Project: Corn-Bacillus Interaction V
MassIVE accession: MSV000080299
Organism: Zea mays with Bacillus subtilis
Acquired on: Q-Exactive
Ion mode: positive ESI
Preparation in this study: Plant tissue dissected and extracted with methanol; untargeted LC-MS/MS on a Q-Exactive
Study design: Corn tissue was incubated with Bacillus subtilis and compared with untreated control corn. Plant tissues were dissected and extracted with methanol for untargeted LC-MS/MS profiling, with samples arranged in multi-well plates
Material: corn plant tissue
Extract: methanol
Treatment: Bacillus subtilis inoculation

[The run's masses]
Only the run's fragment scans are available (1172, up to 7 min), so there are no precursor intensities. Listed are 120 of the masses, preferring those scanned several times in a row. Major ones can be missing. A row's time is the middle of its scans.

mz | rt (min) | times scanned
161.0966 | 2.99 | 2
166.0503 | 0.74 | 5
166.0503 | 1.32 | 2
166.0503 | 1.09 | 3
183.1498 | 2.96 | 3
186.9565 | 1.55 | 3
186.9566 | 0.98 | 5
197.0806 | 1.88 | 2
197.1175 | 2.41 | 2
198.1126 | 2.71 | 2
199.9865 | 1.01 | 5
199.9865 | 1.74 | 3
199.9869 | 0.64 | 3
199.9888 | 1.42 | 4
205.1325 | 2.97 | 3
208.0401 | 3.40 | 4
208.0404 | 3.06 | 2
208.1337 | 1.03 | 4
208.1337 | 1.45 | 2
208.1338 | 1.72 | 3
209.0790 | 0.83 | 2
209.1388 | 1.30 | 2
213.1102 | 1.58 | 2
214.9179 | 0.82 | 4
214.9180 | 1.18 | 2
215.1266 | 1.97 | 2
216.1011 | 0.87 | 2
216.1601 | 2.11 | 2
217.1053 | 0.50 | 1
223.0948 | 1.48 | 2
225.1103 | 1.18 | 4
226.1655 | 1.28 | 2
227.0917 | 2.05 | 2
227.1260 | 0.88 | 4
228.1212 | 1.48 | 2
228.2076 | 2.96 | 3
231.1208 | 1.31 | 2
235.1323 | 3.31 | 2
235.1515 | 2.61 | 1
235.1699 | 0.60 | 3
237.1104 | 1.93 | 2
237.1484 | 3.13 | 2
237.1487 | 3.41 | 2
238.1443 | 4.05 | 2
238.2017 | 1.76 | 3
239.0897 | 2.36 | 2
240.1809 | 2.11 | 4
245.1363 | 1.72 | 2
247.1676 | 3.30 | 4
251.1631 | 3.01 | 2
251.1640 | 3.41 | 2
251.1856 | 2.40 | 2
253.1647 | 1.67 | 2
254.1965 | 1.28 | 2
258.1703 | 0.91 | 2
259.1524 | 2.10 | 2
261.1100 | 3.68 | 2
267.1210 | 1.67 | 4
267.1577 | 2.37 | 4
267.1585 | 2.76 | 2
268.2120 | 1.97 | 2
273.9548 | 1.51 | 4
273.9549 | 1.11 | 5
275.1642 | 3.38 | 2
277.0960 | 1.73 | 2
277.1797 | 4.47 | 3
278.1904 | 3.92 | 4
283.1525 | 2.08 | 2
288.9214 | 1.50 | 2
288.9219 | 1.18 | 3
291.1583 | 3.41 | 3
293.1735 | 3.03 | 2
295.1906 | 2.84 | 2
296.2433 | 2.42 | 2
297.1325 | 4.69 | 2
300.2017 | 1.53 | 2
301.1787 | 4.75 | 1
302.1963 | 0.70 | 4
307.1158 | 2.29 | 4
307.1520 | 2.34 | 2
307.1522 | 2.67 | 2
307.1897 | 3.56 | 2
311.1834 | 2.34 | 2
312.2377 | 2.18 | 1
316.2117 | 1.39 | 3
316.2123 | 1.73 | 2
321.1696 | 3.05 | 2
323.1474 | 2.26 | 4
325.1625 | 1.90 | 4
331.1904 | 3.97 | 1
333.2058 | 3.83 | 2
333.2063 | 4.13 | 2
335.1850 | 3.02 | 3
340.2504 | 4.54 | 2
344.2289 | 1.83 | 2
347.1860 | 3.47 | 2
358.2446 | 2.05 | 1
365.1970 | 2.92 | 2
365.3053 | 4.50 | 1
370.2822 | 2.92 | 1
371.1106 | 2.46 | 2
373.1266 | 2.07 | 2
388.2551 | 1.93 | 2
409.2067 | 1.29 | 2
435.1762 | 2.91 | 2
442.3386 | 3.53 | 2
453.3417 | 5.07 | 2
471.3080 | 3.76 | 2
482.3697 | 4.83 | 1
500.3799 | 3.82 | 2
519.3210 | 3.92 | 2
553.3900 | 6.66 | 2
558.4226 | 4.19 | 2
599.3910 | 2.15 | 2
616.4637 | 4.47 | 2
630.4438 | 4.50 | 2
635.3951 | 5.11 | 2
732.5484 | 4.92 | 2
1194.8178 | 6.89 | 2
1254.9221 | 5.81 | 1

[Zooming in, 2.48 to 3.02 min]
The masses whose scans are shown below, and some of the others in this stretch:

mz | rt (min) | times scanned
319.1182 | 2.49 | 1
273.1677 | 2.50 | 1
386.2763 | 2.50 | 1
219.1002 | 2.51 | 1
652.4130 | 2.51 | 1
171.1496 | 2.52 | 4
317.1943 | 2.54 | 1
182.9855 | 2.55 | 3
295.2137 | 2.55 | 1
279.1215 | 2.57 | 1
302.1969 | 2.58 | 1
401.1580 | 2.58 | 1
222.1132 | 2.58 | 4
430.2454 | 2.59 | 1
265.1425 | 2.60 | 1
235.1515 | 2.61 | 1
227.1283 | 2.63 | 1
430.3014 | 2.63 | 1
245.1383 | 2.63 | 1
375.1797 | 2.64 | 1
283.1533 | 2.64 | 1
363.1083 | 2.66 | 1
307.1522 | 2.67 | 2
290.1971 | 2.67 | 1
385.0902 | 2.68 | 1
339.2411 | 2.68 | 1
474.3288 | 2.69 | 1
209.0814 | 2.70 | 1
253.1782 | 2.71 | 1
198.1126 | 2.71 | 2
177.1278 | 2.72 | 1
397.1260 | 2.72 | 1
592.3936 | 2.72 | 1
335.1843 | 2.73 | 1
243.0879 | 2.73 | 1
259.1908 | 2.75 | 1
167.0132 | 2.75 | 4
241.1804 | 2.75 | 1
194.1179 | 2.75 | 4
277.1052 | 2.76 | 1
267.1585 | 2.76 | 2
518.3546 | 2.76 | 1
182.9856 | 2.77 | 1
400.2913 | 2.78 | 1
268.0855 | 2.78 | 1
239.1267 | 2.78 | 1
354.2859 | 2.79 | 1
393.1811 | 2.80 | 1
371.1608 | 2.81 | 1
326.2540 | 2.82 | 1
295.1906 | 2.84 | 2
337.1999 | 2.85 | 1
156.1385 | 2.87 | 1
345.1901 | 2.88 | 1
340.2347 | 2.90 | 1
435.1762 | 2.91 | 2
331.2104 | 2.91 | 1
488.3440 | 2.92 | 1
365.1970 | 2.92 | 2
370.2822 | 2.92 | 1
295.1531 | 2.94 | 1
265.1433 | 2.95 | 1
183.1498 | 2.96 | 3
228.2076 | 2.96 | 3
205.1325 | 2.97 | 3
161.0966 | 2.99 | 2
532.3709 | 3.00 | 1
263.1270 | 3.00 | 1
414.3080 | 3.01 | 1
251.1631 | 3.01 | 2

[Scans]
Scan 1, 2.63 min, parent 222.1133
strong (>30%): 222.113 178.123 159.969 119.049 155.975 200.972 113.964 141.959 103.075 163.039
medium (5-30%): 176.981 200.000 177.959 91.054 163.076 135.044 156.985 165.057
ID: Losses from the precursor: CO2 to 178.123, C3H9N to 163.039. Fragments: 178.123 C11H16NO+, 163.039 C9H7O3+, 119.049 C8H7O+, 103.075 C5H11O2+. Best ion formula, uncertain: C12H16NO3+.

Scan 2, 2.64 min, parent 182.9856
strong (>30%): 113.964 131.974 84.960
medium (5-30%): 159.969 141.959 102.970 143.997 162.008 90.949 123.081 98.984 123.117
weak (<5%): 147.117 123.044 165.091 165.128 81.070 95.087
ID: Reads as inorganic or metal-containing ion. Confidence 0.80.

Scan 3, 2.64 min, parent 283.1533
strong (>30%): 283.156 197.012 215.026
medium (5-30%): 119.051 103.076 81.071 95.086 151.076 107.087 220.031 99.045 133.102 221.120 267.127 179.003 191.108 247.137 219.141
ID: By mass alone: 151.076 C9H11O2+, 99.045 C5H7O2+, 95.086 C7H11+, 81.071 C6H9+.

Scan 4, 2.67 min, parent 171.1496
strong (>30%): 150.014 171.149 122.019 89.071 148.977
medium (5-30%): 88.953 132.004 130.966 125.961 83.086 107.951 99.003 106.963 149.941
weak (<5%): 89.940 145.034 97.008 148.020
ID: Best ion formula, uncertain: C9H19N2O+. May be an in-source fragment. Some main peaks are unassigned, so the spectrum may be mixed.

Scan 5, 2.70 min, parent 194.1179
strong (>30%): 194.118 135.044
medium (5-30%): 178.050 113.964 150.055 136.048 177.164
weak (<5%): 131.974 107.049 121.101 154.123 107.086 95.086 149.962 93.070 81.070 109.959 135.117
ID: Losses from the precursor: C3H9N to 135.044. Fragment formulas: 150.055 C8H8NO2+, 135.044 C8H7O2+. C11H16NO2+; most likely C11H15NO2 as [M+H]+. No structure assigned. Confidence 0.72.

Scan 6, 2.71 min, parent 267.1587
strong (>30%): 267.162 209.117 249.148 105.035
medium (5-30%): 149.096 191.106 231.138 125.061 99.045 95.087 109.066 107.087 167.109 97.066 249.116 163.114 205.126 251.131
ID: Losses from the precursor: H2O to 249.148, 2 H2O to 231.138. By mass alone: 149.096 C10H13O+.

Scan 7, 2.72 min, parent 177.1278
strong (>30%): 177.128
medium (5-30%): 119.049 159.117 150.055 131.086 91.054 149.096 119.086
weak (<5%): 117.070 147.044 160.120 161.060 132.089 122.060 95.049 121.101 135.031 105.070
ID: Losses from the precursor: H2O to 159.117, C2H4 to 149.096, C2H6O to 131.086. Assigned ions: 159.117 C12H15+, 149.096 C10H13O+, 131.086 C10H11+, 119.086 C9H11+, 119.049 C8H7O+, 91.054 C7H7+. C12H17O+; most likely C12H16O as [M+H]+. No structure assigned. Confidence 0.82.

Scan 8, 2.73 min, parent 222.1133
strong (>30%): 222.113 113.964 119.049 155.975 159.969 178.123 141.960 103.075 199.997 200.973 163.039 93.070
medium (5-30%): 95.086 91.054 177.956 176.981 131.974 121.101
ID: Losses from the precursor: CO2 to 178.123, C3H9N to 163.039, C5H7NO3 to 93.070. The ion is C12H16NO3+. This scan alone may not settle the call.

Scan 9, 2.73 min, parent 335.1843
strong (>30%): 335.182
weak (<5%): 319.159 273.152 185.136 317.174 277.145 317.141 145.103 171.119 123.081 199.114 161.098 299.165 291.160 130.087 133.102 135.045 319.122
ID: Losses from the precursor: H2O to 317.174. Best ion formula, uncertain: C17H28NaO5+. This ion alone may not settle the call.

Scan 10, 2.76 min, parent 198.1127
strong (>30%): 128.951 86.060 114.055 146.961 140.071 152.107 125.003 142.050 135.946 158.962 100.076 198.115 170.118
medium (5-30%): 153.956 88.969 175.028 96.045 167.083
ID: Losses from the precursor: CO to 170.118, CH2O2 to 152.107, C4H8 to 142.050. Best ion formula, uncertain: C10H16NO3+. This spectrum alone may not be enough to confirm it.

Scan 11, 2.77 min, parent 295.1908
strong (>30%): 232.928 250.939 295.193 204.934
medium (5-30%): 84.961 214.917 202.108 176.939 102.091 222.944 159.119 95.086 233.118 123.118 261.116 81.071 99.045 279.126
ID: Best ion formula, uncertain: C17H27O4+. This spectrum alone may not be enough to confirm it. Some main peaks are unassigned, so the spectrum may be mixed.

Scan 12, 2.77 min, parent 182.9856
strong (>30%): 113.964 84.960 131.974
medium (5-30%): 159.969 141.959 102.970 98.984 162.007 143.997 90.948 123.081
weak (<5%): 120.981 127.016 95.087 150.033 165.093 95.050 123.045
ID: Reads as inorganic or metal-containing ion. Confidence 0.80.

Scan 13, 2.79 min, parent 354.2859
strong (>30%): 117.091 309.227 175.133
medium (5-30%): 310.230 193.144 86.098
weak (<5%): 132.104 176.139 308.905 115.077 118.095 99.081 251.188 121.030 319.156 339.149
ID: Losses from the precursor: C2H7N to 309.227. C17H40NO6+; most likely C17H36O6 as [M+NH4]+. No structure assigned. This scan alone may not settle the call. Confidence 0.84.
Ranked candidates for C17H36O6 [M+NH4]+: CCOCC(C)OCC(C)OCC(C)OCC(C)OCC(C)O 0.11; CCOC(C)COC(C)COC(C)COC(C)COC(C)CO 0.04; something else 0.85

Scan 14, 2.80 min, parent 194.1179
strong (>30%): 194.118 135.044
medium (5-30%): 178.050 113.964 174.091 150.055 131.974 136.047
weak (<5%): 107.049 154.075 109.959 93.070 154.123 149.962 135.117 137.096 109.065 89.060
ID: Losses from the precursor: C3H9N to 135.044. C11H16NO2+; most likely C11H15NO2 as [M+H]+. No structure assigned. Confidence 0.72.

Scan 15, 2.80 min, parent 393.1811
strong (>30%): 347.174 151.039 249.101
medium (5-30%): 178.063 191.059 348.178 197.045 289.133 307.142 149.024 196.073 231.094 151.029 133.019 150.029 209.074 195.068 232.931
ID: Losses from the precursor: CH2O2 to 347.174. Tentative formulas, best first: C15H29N4O6S+, score 0.18.

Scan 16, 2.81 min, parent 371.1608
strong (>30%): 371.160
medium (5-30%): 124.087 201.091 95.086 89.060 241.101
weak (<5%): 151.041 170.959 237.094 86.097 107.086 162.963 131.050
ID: By mass alone: 107.086 C8H11+, 89.060 C4H9O2+, 86.097 C5H12N+. Often a marker: 89.060 (polyethylene glycol unit), 86.097 (leucine or isoleucine immonium); isomers are possible.

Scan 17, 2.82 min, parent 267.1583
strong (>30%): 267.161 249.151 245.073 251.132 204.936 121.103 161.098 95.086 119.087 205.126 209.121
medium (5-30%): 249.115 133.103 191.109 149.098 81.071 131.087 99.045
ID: The ion is C15H23O4+. This scan alone may not settle the call.

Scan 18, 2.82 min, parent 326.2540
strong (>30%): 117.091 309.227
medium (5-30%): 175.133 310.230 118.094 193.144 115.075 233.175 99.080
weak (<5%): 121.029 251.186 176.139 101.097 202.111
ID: Losses from the precursor: NH3 to 309.227. Fragment formulas: 309.227 C15H33O6+, 175.133 C9H19O3+, 117.091 C6H13O2+. Tentatively PPG (5), CC(O)COC(C)COC(C)COC(C)COC(C)CO or a related isomer (C15H32O6, [M+NH4]+). Confidence 0.56.
Ranked candidates for C15H32O6 [M+NH4]+: PPG (5), CC(O)COC(C)COC(C)COC(C)COC(C)CO 0.33; OCCCOCCCOCCCOCCCOCCCO 0.22; CC(O)COCC(C)OCC(C)OCC(C)OCC(C)O (in silico) 0.06; CC(O)COC(C)COCC(C)OCC(C)OCC(C)O 0.04; CC(O)COCC(C)OC(C)COCC(C)OC(C)CO 0.03; something else 0.32

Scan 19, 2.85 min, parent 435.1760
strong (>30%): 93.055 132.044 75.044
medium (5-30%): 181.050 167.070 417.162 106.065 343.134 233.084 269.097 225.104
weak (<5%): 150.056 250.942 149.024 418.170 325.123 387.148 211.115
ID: Peaks explained: 181.050 C9H9O4+, 167.070 C9H11O3+, 132.044 C8H6NO+, 106.065 C7H8N+, 93.055 C3H9O3+, 75.044 C3H7O2+. C21H27N2O8+; most likely C21H26N2O8 as [M+H]+. No structure assigned. Confidence 0.84. Class: Benzene and substituted derivatives.
Ranked candidates for C21H26N2O8 [M+H]+: O=C(Nc1ccc(Cc2ccc(NC(=O)OCC(O)CO)cc2)cc1)OCC(O)CO (in silico) 0.20; O=C(Nc1ccc(Cc2ccc(NC(=O)OC(CO)CO)cc2)cc1)OC(CO)CO 0.03; something else 0.77

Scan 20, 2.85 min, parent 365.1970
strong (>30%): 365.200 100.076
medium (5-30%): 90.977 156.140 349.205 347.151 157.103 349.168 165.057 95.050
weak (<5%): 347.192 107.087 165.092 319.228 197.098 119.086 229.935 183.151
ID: By mass alone: 165.092 C10H13O2+, 100.076 C5H10NO+, 95.050 C6H7O+.

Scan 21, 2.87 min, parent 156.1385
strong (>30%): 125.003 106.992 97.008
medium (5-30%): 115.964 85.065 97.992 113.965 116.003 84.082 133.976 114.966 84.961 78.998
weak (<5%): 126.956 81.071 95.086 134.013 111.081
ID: The ion is C9H18NO+. May be an in-source fragment. Some main peaks are unassigned, so the spectrum may be mixed.

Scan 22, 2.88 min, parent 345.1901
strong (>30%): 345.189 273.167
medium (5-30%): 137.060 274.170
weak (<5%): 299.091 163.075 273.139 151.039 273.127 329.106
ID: Fragment formulas: 273.167 C12H26NaO5+, 163.075 C10H11O2+, 137.060 C8H9O2+. C15H30NaO7+; most likely C15H30O7 as [M+Na]+. No structure assigned. Confidence 0.88.
Ranked candidates for C15H30O7 [M+Na]+: CCCCOCCOCCOCCOCCOCCC(=O)O 0.48; CC(O)COC(C)COC(C)COC(C)COCCC(=O)O 0.08; something else 0.44

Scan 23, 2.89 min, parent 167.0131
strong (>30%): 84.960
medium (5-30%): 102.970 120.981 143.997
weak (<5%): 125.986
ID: Reads as inorganic or metal-containing ion. Confidence 0.80.

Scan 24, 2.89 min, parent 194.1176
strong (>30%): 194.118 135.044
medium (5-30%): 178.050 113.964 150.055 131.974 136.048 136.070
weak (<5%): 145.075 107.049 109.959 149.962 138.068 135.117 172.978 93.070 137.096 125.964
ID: Losses from the precursor: C3H9N to 135.044. Fragments: 150.055 C8H8NO2+, 135.044 C8H7O2+, 107.049 C7H7O+. C11H16NO2+; most likely C11H15NO2 as [M+H]+. No structure assigned. Confidence 0.72.

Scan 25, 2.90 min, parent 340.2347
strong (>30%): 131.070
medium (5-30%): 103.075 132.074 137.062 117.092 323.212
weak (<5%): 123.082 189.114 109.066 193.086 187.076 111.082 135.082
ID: Appears at about the same time as scan 22, and together they fit one molecule, C15H30O7, as [M+Na]+ there and [M+NH4]+ here. So this ion is probably C15H34NO7+.

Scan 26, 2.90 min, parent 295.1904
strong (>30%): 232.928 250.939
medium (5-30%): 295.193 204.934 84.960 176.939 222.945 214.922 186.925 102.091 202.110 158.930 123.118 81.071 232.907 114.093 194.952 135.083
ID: Best ion formula, uncertain: C17H27O4+. This spectrum alone may not be enough to confirm it. Some main peaks are unassigned, so the spectrum may be mixed.

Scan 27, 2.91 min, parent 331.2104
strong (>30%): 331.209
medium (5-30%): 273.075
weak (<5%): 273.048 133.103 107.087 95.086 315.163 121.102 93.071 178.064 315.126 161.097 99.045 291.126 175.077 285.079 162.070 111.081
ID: Best ion formula, uncertain: C15H32NaO6+. This ion alone may not settle the call.

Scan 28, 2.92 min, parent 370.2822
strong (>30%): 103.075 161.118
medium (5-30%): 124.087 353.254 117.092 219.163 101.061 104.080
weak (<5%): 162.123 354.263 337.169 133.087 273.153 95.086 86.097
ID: Losses from the precursor: NH3 to 353.254. Tentative formulas, best first: C18H36N5O3+, score 0.84. The first would be C18H35N5O3 as [M+H]+. If C18H36N5O3+: assigned product ions: 161.118 C8H17O3+, 103.075 C5H11O2+.

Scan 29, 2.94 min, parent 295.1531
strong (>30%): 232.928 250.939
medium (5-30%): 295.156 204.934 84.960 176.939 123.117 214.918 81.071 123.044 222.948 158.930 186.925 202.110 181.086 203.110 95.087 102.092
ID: Peaks explained: 181.086 C10H13O3+, 123.117 C9H15+, 123.044 C7H7O2+. C14H24NaO5+; most likely C14H24O5 as [M+Na]+. No structure assigned. Some main peaks are unassigned, so the spectrum may be mixed.

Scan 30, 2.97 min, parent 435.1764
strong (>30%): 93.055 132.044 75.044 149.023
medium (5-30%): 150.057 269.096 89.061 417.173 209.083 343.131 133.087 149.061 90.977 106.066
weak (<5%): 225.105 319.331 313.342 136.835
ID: Fragments: 269.096 C20H13O+, 149.023 C8H5O3+, 132.044 C8H6NO+, 93.055 C3H9O3+, 89.061 C4H9O2+, 75.044 C3H7O2+. C21H27N2O8+; most likely C21H26N2O8 as [M+H]+. No structure assigned. Confidence 0.83.
Ranked candidates for C21H26N2O8 [M+H]+: O=C(Nc1ccc(Cc2ccc(NC(=O)OCC(O)CO)cc2)cc1)OCC(O)CO (in silico) 0.20; O=C(Nc1ccc(Cc2ccc(NC(=O)OC(CO)CO)cc2)cc1)OC(CO)CO 0.03; something else 0.77

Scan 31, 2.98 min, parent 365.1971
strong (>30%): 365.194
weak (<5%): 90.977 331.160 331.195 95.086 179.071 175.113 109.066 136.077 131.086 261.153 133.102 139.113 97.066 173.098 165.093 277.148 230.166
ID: Best ion formula, uncertain: C20H29O6+. This scan alone may not settle the call.

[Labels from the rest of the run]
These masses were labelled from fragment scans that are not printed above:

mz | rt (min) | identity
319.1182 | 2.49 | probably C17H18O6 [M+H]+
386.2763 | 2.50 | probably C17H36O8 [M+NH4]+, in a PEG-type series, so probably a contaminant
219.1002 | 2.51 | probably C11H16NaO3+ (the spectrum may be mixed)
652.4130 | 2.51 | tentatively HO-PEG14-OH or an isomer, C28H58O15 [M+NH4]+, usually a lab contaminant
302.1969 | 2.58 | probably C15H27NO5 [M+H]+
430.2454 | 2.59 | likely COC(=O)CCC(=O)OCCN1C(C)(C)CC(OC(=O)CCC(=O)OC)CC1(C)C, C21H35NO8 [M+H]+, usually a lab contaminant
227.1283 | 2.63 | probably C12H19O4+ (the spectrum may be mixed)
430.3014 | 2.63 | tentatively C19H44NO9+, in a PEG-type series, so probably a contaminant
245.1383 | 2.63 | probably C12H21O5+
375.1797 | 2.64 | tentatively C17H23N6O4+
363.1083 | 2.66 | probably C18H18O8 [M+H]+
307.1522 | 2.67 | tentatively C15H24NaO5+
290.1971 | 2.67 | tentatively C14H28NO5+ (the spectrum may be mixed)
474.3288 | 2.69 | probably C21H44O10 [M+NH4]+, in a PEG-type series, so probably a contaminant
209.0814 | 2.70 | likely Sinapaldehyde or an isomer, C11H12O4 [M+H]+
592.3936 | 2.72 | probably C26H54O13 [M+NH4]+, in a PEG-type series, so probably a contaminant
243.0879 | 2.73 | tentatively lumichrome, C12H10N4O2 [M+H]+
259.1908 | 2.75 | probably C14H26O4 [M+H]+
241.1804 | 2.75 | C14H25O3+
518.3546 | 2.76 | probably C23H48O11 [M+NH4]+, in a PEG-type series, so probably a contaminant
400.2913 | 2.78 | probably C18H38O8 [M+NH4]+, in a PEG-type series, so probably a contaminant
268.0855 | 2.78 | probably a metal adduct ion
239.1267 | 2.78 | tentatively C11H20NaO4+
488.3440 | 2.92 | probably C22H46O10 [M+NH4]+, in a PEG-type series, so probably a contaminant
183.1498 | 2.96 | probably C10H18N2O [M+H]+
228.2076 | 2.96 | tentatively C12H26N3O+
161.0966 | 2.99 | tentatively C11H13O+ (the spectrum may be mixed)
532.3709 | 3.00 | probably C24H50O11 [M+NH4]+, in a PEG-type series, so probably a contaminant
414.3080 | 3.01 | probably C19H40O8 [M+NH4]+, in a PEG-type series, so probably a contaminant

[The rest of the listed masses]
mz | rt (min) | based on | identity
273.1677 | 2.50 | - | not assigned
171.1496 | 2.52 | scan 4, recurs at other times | tentatively C9H19N2O+ (the spectrum may be mixed) (perhaps background, or a peak's tail)
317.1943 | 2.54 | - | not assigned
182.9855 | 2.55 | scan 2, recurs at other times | probably an inorganic or metal-containing ion (perhaps background, or a peak's tail)
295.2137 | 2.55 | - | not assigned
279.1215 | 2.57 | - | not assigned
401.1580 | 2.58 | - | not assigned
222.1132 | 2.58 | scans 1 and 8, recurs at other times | tentatively C12H16NO3+ (perhaps background, or a peak's tail)
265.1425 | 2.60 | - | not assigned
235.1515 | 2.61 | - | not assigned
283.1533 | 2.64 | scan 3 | not assigned
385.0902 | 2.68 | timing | probably [M+Na]+ of the molecule that gives 363.1083 (C18H18O8)
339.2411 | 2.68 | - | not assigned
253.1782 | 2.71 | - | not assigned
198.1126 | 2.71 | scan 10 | tentatively C10H16NO3+
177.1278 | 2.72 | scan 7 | probably C12H16O [M+H]+
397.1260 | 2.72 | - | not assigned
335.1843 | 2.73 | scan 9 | tentatively C17H28NaO5+
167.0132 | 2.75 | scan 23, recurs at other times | probably an inorganic or metal-containing ion (perhaps background, or a peak's tail)
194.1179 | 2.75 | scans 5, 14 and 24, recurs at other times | probably C11H15NO2 [M+H]+ (perhaps background, or a peak's tail)
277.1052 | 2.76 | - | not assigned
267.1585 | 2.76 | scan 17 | probably C15H23O4+
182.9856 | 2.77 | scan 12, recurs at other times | probably an inorganic or metal-containing ion (perhaps background, or a peak's tail)
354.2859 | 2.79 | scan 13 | probably C17H36O6 [M+NH4]+
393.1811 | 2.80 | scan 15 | not assigned
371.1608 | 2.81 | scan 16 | not assigned
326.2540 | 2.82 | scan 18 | tentatively PPG (5) or an isomer, C15H32O6 [M+NH4]+, usually a lab contaminant
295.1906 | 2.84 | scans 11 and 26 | tentatively C17H27O4+ (the spectrum may be mixed)
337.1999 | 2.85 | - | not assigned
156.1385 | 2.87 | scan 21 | probably C9H18NO+ (the spectrum may be mixed)
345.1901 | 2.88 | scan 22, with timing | probably [M+Na]+ of the molecule that gives 340.2347 (C15H30O7)
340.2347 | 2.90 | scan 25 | probably C15H30O7 [M+NH4]+
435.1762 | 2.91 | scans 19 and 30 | probably C21H26N2O8 [M+H]+
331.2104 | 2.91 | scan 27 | tentatively C15H32NaO6+
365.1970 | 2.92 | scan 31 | tentatively C20H29O6+
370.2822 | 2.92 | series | likely an ethoxylated polymer, in a series 44.026 Da apart in neutral mass
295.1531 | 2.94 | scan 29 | probably C14H24O5 [M+Na]+ (the spectrum may be mixed)
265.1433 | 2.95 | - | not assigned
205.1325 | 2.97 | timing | probably [M+Na]+ of the molecule that gives 183.1498 (C10H18N2O)
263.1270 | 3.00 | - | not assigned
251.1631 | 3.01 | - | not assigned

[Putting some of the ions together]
- At 2.66 min, 2 masses probably come from one molecule, C18H18O8: 363.1083 [M+H]+ and 385.0902 [M+Na]+.
- At 2.90 min, 2 masses probably come from one molecule, C15H30O7: 340.2347 [M+NH4]+ and 345.1901 [M+Na]+.
- At 2.96 min, 2 masses probably come from one molecule, C10H18N2O: 183.1498 [M+H]+ and 205.1325 [M+Na]+.